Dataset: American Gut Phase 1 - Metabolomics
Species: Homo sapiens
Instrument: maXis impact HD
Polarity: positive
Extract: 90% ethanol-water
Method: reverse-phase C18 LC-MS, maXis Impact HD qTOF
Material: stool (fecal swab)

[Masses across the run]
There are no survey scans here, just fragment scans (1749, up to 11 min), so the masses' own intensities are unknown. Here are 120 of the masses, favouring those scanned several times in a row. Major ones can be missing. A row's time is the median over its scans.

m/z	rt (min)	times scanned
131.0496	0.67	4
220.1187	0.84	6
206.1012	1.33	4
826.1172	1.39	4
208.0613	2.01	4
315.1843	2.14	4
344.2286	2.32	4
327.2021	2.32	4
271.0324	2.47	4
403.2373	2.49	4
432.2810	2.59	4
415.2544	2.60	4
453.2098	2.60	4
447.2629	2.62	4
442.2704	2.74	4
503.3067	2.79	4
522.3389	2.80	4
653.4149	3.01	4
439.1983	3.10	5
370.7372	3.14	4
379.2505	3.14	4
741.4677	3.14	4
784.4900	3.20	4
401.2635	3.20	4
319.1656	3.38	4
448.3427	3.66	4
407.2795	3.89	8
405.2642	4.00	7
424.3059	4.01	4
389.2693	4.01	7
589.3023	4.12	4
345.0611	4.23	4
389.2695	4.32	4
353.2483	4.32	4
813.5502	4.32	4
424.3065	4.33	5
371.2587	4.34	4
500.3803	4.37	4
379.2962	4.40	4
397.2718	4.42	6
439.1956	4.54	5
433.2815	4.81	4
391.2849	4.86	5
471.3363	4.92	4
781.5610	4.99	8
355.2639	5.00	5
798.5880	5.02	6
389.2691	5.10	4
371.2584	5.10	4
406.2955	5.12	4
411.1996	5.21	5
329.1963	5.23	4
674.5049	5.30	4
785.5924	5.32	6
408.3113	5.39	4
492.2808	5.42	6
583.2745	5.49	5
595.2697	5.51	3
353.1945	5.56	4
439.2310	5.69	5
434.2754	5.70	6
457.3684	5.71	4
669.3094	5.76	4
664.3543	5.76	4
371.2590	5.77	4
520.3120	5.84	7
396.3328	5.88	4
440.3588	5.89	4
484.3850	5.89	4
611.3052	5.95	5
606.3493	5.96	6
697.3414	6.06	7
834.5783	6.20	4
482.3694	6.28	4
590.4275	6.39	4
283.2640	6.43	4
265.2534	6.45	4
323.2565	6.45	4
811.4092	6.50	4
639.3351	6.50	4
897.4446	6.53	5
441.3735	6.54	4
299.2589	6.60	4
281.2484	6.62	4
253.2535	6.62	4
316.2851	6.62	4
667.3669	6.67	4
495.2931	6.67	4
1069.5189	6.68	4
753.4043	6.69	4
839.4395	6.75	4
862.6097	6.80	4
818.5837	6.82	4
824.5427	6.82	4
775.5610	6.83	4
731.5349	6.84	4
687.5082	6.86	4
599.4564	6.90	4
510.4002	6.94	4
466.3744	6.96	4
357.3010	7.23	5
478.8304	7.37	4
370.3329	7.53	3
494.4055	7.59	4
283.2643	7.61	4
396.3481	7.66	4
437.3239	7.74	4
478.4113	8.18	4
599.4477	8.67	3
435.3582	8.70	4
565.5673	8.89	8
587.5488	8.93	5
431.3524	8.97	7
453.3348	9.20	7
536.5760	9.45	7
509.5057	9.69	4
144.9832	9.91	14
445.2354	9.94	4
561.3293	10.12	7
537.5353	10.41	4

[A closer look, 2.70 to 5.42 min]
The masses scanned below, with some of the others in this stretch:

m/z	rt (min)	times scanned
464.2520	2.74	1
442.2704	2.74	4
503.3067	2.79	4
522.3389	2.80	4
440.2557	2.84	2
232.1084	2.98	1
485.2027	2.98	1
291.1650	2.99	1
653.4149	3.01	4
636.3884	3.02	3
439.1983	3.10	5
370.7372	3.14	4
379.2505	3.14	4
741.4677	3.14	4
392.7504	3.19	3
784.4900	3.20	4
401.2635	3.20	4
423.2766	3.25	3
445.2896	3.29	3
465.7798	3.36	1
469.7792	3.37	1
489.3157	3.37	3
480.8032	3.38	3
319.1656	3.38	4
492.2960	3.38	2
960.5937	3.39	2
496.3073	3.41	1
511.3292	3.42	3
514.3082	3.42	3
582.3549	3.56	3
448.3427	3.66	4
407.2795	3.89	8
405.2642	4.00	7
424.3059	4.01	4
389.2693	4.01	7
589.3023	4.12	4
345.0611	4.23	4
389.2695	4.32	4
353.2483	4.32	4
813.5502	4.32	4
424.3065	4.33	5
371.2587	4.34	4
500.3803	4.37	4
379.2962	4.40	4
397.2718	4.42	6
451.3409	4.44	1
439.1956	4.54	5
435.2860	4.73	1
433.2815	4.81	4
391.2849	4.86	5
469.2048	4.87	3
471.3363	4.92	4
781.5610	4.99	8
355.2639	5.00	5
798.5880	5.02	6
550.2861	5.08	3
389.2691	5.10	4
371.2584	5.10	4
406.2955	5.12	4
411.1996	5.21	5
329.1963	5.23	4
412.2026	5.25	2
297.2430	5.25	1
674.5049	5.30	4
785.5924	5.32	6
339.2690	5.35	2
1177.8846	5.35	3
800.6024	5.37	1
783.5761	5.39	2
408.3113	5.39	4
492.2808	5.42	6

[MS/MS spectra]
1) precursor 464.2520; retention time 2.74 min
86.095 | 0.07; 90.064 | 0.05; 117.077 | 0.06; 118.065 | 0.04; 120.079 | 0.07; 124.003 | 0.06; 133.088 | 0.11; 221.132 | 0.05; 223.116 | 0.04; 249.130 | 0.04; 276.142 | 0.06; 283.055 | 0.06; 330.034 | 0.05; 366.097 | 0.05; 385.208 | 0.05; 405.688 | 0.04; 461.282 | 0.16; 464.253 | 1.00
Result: The ion is C25H35N3NaO4+. This ion alone may not settle the call.

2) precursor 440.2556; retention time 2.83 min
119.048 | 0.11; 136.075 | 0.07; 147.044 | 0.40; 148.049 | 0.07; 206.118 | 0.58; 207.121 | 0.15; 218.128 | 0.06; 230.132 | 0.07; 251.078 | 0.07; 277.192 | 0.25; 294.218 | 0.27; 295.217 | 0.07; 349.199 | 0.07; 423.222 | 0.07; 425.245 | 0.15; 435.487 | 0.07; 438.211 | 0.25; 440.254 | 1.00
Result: Ion C25H34N3O4+, likely [M+H]+ of C25H33N3O4; structure open.
Ranked candidates for C25H33N3O4 [M+H]+:
12% O=C(C=Cc1ccc(O)cc1)NCCCCNCCCNC(=O)CCc1ccc(O)cc1 (in silico)
4% NCCCCN(CCCNC(=O)CCc1ccc(O)cc1)C(=O)C=Cc1ccc(O)cc1 (in silico)
84% something else
Assigned peaks:
m/z 119.048 C6H5N3+•
m/z 147.044 C9H7O2+
m/z 206.118 C12H16NO2+
m/z 218.128 C12H16N3O+
m/z 230.132 C15H18O2+•
m/z 277.192 C16H25N2O2+
m/z 294.218 C16H28N3O2+
m/z 295.217 C20H27N2+
m/z 349.199 C18H27N3O4+•
m/z 440.254 C25H34N3O4+ (precursor)

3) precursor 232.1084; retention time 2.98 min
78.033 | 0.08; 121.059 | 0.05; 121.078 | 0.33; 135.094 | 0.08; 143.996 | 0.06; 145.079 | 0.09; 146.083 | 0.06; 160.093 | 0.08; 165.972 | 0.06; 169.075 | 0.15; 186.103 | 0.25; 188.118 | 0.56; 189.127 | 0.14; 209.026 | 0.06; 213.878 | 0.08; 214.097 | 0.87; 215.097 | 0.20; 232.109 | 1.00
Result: Ion C12H14N3O2+, likely [M+H]+ of C12H13N3O2; structure open.
Assigned peaks:
m/z 186.103 C11H12N3+
m/z 188.118 C11H14N3+
m/z 214.097 C12H12N3O+
m/z 232.109 C12H14N3O2+ (precursor)

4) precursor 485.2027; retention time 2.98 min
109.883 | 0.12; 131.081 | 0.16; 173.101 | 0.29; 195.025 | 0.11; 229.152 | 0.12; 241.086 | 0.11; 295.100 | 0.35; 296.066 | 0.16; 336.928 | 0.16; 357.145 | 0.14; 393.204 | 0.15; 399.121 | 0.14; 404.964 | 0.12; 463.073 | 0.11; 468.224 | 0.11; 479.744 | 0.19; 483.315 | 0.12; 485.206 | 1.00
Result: Not annotated.

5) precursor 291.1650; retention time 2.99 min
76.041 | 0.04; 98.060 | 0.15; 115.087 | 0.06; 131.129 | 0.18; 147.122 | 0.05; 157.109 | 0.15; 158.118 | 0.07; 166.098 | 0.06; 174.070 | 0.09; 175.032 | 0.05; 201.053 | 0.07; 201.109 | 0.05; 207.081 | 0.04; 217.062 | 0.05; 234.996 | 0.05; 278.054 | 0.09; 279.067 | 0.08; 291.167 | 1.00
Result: By mass alone: 131.129 C5H15N4+.

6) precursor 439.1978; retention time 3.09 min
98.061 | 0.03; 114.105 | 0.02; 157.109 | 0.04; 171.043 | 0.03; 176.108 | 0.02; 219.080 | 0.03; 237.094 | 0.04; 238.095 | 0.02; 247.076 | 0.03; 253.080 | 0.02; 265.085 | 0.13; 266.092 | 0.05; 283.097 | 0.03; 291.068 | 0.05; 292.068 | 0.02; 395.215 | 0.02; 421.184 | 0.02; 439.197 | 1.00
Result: [M+H]+ of C23H26N4O5; a weak lead is NC(N)=NCCCCNC(=O)C1c2cc(C=CC(=O)O)ccc2OC1c1ccc(O)cc1 or something close to it.
Ranked candidates for C23H26N4O5 [M+H]+:
38% NC(N)=NCCCCNC(=O)C1c2cc(C=CC(=O)O)ccc2OC1c1ccc(O)cc1
7% NC(N)=NCCCCNC(=O)C=Cc1ccc2c(c1)C(C(=O)O)C(c1ccc(O)cc1)O2
3% N=C(N)NCCCCNC(=O)C1C(=Cc2ccc(O)cc2)C(=O)OC1c1ccc(O)cc1 (in silico)
52% something else
Assigned peaks:
m/z 98.061 C5H8NO+
m/z 157.109 C6H13N4O+
m/z 171.043 C9H5N3O+•
m/z 176.108 C11H14NO+
m/z 247.076 C17H11O2+
m/z 266.092 C15H12N3O2+
m/z 283.097 C17H15O4+
m/z 291.068 C18H11O4+
m/z 439.197 C23H27N4O5+ (precursor)

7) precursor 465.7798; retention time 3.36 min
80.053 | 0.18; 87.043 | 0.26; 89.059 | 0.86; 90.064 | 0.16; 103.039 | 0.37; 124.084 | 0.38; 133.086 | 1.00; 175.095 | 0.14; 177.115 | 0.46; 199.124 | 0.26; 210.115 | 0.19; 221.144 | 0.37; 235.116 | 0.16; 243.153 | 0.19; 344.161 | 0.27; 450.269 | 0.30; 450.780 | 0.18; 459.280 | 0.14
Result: By mass alone: 103.039 C4H7O3+, 89.059 C4H9O2+. Possible markers: 89.059 (polyethylene glycol unit).

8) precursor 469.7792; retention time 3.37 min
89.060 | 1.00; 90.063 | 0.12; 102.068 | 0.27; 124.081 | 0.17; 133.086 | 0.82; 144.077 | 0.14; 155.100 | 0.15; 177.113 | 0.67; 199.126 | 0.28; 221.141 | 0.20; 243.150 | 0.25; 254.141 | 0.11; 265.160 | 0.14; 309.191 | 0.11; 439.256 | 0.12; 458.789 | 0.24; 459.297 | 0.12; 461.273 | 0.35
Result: By mass alone: 89.060 C4H9O2+. Possible markers: 89.060 (polyethylene glycol unit).

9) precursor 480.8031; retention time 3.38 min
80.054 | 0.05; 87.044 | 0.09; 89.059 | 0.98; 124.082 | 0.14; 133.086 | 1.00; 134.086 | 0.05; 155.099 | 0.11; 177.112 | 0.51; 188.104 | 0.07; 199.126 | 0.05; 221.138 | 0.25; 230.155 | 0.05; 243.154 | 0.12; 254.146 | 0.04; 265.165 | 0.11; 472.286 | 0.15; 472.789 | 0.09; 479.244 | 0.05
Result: By mass alone: 89.059 C4H9O2+, 87.044 C4H7O2+. Possible markers: 89.059 (polyethylene glycol unit).

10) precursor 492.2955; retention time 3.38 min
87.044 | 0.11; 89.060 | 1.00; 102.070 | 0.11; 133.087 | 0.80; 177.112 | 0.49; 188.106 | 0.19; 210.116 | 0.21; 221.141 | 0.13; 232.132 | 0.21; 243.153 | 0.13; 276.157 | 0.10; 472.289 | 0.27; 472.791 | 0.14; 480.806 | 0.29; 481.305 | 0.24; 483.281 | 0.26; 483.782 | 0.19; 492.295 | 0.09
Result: Best ion formula, uncertain: C27H42NO7+. A better scan would help confirm this.
Assigned peaks:
m/z 87.044 C4H7O2+
m/z 221.141 C13H19NO2+•
m/z 492.295 C27H42NO7+ (precursor)

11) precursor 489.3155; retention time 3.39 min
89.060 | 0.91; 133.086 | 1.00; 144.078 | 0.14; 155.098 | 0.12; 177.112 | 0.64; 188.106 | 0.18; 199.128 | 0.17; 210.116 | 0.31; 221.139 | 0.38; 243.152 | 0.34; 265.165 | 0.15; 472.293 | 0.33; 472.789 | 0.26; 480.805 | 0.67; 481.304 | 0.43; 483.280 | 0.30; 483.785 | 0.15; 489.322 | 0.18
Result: By mass alone: 89.060 C4H9O2+. Possible markers: 89.060 (polyethylene glycol unit).

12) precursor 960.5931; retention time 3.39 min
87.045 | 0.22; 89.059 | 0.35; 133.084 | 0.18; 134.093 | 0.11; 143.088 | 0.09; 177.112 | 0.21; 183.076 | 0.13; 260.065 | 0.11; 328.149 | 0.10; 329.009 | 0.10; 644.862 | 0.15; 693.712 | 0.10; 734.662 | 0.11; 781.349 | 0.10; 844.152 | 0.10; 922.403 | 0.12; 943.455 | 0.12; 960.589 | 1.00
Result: By mass alone: 89.059 C4H9O2+, 87.045 C4H7O2+. Possible markers: 89.059 (polyethylene glycol unit).

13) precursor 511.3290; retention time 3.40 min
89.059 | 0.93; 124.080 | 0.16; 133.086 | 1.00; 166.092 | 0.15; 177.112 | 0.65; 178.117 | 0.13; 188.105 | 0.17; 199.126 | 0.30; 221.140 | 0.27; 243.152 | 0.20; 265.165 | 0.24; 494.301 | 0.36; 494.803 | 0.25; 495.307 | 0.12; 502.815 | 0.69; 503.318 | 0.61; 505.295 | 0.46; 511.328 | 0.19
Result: Best ion formula, uncertain: C28H47O8+. A better scan would help confirm this.

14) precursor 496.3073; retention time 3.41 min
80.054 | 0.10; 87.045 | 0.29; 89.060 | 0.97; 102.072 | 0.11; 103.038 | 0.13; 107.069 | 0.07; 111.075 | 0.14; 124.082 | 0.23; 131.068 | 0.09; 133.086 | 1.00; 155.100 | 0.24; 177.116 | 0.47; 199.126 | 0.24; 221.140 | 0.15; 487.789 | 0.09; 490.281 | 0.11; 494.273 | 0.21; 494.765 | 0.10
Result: Best ion formula, uncertain: C27H46NO5S+. A better scan would help confirm this.
Ranked candidates for C27H45NO5S [M+H]+:
23% CC(C)CCCC(C)C1CCC2C3CC(=NO)C4=CC(OS(=O)(=O)O)CCC4(C)C3CCC12C
77% something else
Assigned peaks:
m/z 87.045 C4H7O2+
m/z 177.116 C11H15NO+•

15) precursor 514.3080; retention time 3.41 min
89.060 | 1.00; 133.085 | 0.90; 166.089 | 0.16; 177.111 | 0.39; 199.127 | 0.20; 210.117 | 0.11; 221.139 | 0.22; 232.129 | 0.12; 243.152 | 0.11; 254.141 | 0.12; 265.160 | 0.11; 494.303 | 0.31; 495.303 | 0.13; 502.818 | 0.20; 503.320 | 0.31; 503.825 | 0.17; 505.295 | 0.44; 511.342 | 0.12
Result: Precursor loses HF to 494.303. By mass alone: 89.060 C4H9O2+. Possible markers: 89.060 (polyethylene glycol unit).

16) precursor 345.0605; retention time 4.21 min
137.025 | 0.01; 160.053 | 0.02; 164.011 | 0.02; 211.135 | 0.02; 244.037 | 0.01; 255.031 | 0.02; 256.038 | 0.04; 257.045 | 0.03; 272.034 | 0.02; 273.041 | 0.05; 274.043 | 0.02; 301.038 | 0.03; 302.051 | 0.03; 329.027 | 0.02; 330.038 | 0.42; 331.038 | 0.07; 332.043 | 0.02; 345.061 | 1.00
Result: Ion C17H13O8+, likely [M+H]+ of C17H12O8; structure open. Likely class: Flavonoids.
Ranked candidates for C17H12O8 [M+H]+:
48% 5,3',4'-Trihydroxy-3-methoxy-6,7-methylenedioxyflavone, COc1c(-c2ccc(O)c(O)c2)oc2cc3c(c(O)c2c1=O)OCO3
6% Wharangin, COc1c(-c2ccc(O)c(O)c2)oc2c3c(cc(O)c2c1=O)OCO3
46% something else
Assigned peaks:
m/z 257.045 C14H9O5+
m/z 273.041 C14H9O6+
m/z 330.038 C16H10O8+•
m/z 345.061 C17H13O8+ (precursor)

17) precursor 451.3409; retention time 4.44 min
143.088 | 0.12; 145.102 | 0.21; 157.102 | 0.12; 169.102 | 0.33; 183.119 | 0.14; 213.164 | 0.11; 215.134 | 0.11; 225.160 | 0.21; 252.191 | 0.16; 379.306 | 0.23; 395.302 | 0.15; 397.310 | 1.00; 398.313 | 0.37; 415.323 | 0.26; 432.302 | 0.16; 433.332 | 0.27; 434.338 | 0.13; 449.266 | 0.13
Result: The ion is C27H47O5+.
Assigned peaks:
m/z 145.102 C11H13+
m/z 157.102 C12H13+
m/z 169.102 C13H13+
m/z 213.164 C16H21+
m/z 397.310 C27H41O2+
m/z 415.323 C27H43O3+
m/z 433.332 C27H45O4+
m/z 434.338 C27H46O4+•

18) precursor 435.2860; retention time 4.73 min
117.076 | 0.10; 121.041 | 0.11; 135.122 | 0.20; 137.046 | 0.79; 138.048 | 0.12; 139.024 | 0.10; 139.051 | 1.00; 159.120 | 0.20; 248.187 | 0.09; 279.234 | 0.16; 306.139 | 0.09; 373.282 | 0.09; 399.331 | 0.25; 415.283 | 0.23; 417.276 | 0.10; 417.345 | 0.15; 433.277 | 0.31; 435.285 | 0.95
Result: Precursor loses H2O to 417.276.

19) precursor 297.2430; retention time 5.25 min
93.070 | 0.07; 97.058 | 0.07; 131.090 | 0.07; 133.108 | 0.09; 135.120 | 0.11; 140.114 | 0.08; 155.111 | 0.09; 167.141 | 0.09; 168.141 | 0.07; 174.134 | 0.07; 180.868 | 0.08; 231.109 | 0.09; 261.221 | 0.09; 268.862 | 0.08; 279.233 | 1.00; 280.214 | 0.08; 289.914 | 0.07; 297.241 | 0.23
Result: Ion C18H33O3+, likely [M+H]+ of C18H32O3; structure open.
Assigned peaks:
m/z 93.070 C7H9+
m/z 261.221 C18H29O+
m/z 279.233 C18H31O2+
m/z 297.241 C18H33O3+ (precursor)

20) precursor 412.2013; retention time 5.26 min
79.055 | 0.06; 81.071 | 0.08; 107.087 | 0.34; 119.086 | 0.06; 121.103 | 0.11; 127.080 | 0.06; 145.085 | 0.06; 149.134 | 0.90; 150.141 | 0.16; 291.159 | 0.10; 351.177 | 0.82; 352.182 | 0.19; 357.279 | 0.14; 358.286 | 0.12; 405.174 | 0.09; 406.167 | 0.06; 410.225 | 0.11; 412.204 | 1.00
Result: Ion C19H32NaO8+, likely [M+Na]+ of C19H32O8; structure open. The selected precursor is its M+1 isotope peak.

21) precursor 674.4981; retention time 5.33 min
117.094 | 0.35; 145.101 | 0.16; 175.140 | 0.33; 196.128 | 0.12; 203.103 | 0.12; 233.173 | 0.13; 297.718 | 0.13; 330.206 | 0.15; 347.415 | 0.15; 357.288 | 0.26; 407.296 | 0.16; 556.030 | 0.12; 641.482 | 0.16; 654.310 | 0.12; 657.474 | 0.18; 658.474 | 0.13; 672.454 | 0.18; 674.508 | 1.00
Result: Precursor loses NH3 to 657.474. By mass alone: 145.101 C11H13+.

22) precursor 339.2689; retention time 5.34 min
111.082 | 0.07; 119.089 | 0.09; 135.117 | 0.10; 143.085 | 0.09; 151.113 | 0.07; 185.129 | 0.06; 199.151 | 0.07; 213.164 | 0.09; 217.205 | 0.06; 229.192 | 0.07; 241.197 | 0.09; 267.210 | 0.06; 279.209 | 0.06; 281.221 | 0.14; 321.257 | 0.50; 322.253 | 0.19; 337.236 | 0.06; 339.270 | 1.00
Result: Best ion formula, uncertain: C24H35O+.

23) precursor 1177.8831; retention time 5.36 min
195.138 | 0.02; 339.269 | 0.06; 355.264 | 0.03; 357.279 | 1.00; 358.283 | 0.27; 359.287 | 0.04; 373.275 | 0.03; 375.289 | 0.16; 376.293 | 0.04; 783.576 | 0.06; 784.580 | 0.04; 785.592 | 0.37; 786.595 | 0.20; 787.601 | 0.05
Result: Best ion formula, uncertain: C71H122N2O9P+. A better scan would help confirm this.
Assigned peaks:
m/z 357.279 C24H37O2+
m/z 375.289 C24H39O3+
m/z 786.595 C51H81NO3P+

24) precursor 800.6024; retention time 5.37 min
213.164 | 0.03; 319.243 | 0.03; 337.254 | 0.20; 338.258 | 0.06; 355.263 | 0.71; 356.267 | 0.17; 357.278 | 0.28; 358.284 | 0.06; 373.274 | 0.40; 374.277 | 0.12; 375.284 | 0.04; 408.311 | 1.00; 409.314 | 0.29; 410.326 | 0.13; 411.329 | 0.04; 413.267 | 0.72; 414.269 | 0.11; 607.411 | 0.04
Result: Best ion formula, uncertain: C48H82NO8+.
Assigned peaks:
m/z 337.254 C24H33O+
m/z 355.263 C24H35O2+
m/z 357.278 C24H37O2+
m/z 373.274 C24H37O3+
m/z 408.311 C24H42NO4+
m/z 410.326 C24H44NO4+

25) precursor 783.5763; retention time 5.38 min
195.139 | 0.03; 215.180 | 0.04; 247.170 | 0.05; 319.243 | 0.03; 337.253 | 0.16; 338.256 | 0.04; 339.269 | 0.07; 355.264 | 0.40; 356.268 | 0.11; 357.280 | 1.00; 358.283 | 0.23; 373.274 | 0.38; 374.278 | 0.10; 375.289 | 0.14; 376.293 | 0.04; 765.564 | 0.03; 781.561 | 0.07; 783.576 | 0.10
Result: [M+H]+ of C48H78O8; a weak lead is CC(CCC(=O)O)C1CCC2C3C(O)CC4CC(OC(=O)CCC(C)C5CCC6C7C(O)CC8CC(O)CCC8(C)C7CC(O)C56C)CCC4(C)C3CCC12C or something close to it.
Ranked candidates for C48H78O8 [M+H]+:
38% CC(CCC(=O)O)C1CCC2C3C(O)CC4CC(OC(=O)CCC(C)C5CCC6C7C(O)CC8CC(O)CCC8(C)C7CC(O)C56C)CCC4(C)C3CCC12C
10% CC(CCC(=O)OC1CCC2(C)C(C1)CC(O)C1C2CC(O)C2(C)C(C(C)CCC(=O)O)CCC12)C1CCC2C3CCC4CC(O)CCC4(C)C3CC(O)C12C
7% CC(CCC(=O)OC1CCC2(C)C(C1)CC(O)C1C2CC(O)C2(C)C(C(C)CCC(=O)O)CCC12)C1CCC2C3C(O)CC4CC(O)CCC4(C)C3CCC12C
45% something else
Assigned peaks:
m/z 215.180 C16H23+
m/z 247.170 C16H23O2+
m/z 337.253 C24H33O+
m/z 339.269 C24H35O+
m/z 355.264 C24H35O2+
m/z 357.280 C24H37O2+
m/z 373.274 C24H37O3+
m/z 375.289 C24H39O3+
m/z 783.576 C48H79O8+ (precursor)

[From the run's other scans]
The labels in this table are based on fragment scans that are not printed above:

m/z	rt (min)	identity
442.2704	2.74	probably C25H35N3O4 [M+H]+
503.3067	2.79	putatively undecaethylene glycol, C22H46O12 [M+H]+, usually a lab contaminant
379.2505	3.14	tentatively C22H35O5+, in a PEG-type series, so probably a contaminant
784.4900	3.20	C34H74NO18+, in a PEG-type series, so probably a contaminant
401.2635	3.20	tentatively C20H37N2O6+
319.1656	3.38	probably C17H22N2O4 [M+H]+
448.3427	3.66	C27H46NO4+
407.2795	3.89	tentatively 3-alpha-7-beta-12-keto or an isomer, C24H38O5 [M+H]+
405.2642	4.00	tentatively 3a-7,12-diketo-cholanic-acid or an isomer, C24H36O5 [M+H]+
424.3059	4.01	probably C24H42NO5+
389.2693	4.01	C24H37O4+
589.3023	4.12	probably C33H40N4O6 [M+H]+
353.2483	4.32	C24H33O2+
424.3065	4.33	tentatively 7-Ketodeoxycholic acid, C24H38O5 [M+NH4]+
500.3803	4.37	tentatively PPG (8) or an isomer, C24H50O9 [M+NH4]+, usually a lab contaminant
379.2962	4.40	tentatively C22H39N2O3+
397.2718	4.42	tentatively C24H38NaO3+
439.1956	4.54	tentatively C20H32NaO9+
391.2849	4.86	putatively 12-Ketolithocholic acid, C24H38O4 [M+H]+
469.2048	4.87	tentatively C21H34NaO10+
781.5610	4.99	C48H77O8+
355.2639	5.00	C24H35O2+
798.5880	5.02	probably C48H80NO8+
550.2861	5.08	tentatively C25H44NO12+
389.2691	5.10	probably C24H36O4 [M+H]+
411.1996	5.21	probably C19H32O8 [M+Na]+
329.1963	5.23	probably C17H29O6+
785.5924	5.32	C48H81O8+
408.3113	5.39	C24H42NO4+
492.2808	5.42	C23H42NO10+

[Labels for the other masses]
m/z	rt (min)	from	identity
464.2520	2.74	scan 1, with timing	probably [M+Na]+ of the molecule that gives 442.2704 (C25H35N3O4)
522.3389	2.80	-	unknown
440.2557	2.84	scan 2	probably C25H33N3O4 [M+H]+
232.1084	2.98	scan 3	probably C12H13N3O2 [M+H]+
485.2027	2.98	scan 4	unknown
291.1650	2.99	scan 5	unknown
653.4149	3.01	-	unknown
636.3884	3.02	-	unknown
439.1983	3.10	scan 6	tentatively NC(N)=NCCCCNC(=O)C1c2cc(C=CC(=O)O)ccc2OC1c1ccc(O)cc1 or an isomer, C23H26N4O5 [M+H]+
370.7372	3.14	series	likely a PEG-type polymer or detergent, one of a series 44.026 Da apart in neutral mass
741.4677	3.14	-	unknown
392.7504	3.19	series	likely a PEG-type polymer or detergent, one of a series 44.026 Da apart in neutral mass
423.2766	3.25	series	likely a PEG-type polymer or detergent, one of a series 44.026 Da apart in neutral mass
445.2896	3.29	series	likely a PEG-type polymer or detergent, one of a series 44.026 Da apart in neutral mass
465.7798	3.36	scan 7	unknown
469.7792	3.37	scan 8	unknown
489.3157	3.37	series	likely a PEG-type polymer or detergent, one of a series 44.026 Da apart in neutral mass
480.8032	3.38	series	likely a PEG-type polymer or detergent, one of a series 44.026 Da apart in neutral mass
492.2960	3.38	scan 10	tentatively C27H42NO7+, in a PEG-type series, so probably a contaminant
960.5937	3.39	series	likely a PEG-type polymer or detergent, one of a series 44.026 Da apart in neutral mass
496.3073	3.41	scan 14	tentatively C27H46NO5S+, in a PEG-type series, so probably a contaminant
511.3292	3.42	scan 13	tentatively C28H47O8+, in a PEG-type series, so probably a contaminant
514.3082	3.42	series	likely a PEG-type polymer or detergent, one of a series 44.026 Da apart in neutral mass
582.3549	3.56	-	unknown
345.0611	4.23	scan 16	probably C17H12O8 [M+H]+
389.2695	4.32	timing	probably [M+H-H2O]+ of the molecule that gives 424.3065 (tentatively 7-Ketodeoxycholic acid)
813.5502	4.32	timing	probably [2M+H]+ of the molecule that gives 424.3065 (tentatively 7-Ketodeoxycholic acid)
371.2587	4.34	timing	probably [M+H-2H2O]+ of the molecule that gives 424.3065 (tentatively 7-Ketodeoxycholic acid)
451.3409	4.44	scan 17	C27H47O5+
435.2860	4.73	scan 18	unknown
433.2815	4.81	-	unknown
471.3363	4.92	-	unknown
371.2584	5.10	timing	probably [M+H-H2O]+ of the molecule that gives 389.2691 (C24H36O4)
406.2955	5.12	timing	probably [M+NH4]+ of the molecule that gives 389.2691 (C24H36O4)
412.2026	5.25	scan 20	perhaps an isotope peak of C19H32NaO8+
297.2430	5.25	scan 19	probably C18H32O3 [M+H]+
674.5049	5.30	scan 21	unknown
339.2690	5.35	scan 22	tentatively C24H35O+
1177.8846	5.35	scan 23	tentatively C71H122N2O9P+
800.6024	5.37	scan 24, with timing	probably [M+NH4]+ of the molecule that gives 783.5761 (C48H78O8)
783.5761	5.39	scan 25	tentatively CC(CCC(=O)O)C1CCC2C3C(O)CC4CC(OC(=O)CCC(C)C5CCC6C7C(O)CC8CC(O)CCC8(C)C7CC(O)C56C)CCC4(C)C3CCC12C or an isomer, C48H78O8 [M+H]+

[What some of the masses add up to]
- At 2.74 min, 2 masses probably come from one molecule, C25H35N3O4: 442.2704 [M+H]+ and 464.2520 [M+Na]+.
- At 4.33 min, 4 masses probably come from one molecule, tentatively 7-Ketodeoxycholic acid (C24H38O5): 424.3065 [M+NH4]+, 389.2695 [M+H-H2O]+, 371.2587 [M+H-2H2O]+ and 813.5502 [2M+H]+.
- At 5.10 min, 3 masses probably come from one molecule, C24H36O4: 389.2691 [M+H]+, 406.2955 [M+NH4]+ and 371.2584 [M+H-H2O]+.
- At 5.39 min, 2 masses probably come from one molecule, tentatively CC(CCC(=O)O)C1CCC2C3C(O)CC4CC(OC(=O)CCC(C)C5CCC6C7C(O)CC8CC(O)CCC8(C)C7CC(O)C56C)CCC4(C)C3CCC12C or an isomer (C48H78O8): 783.5761 [M+H]+ and 800.6024 [M+NH4]+.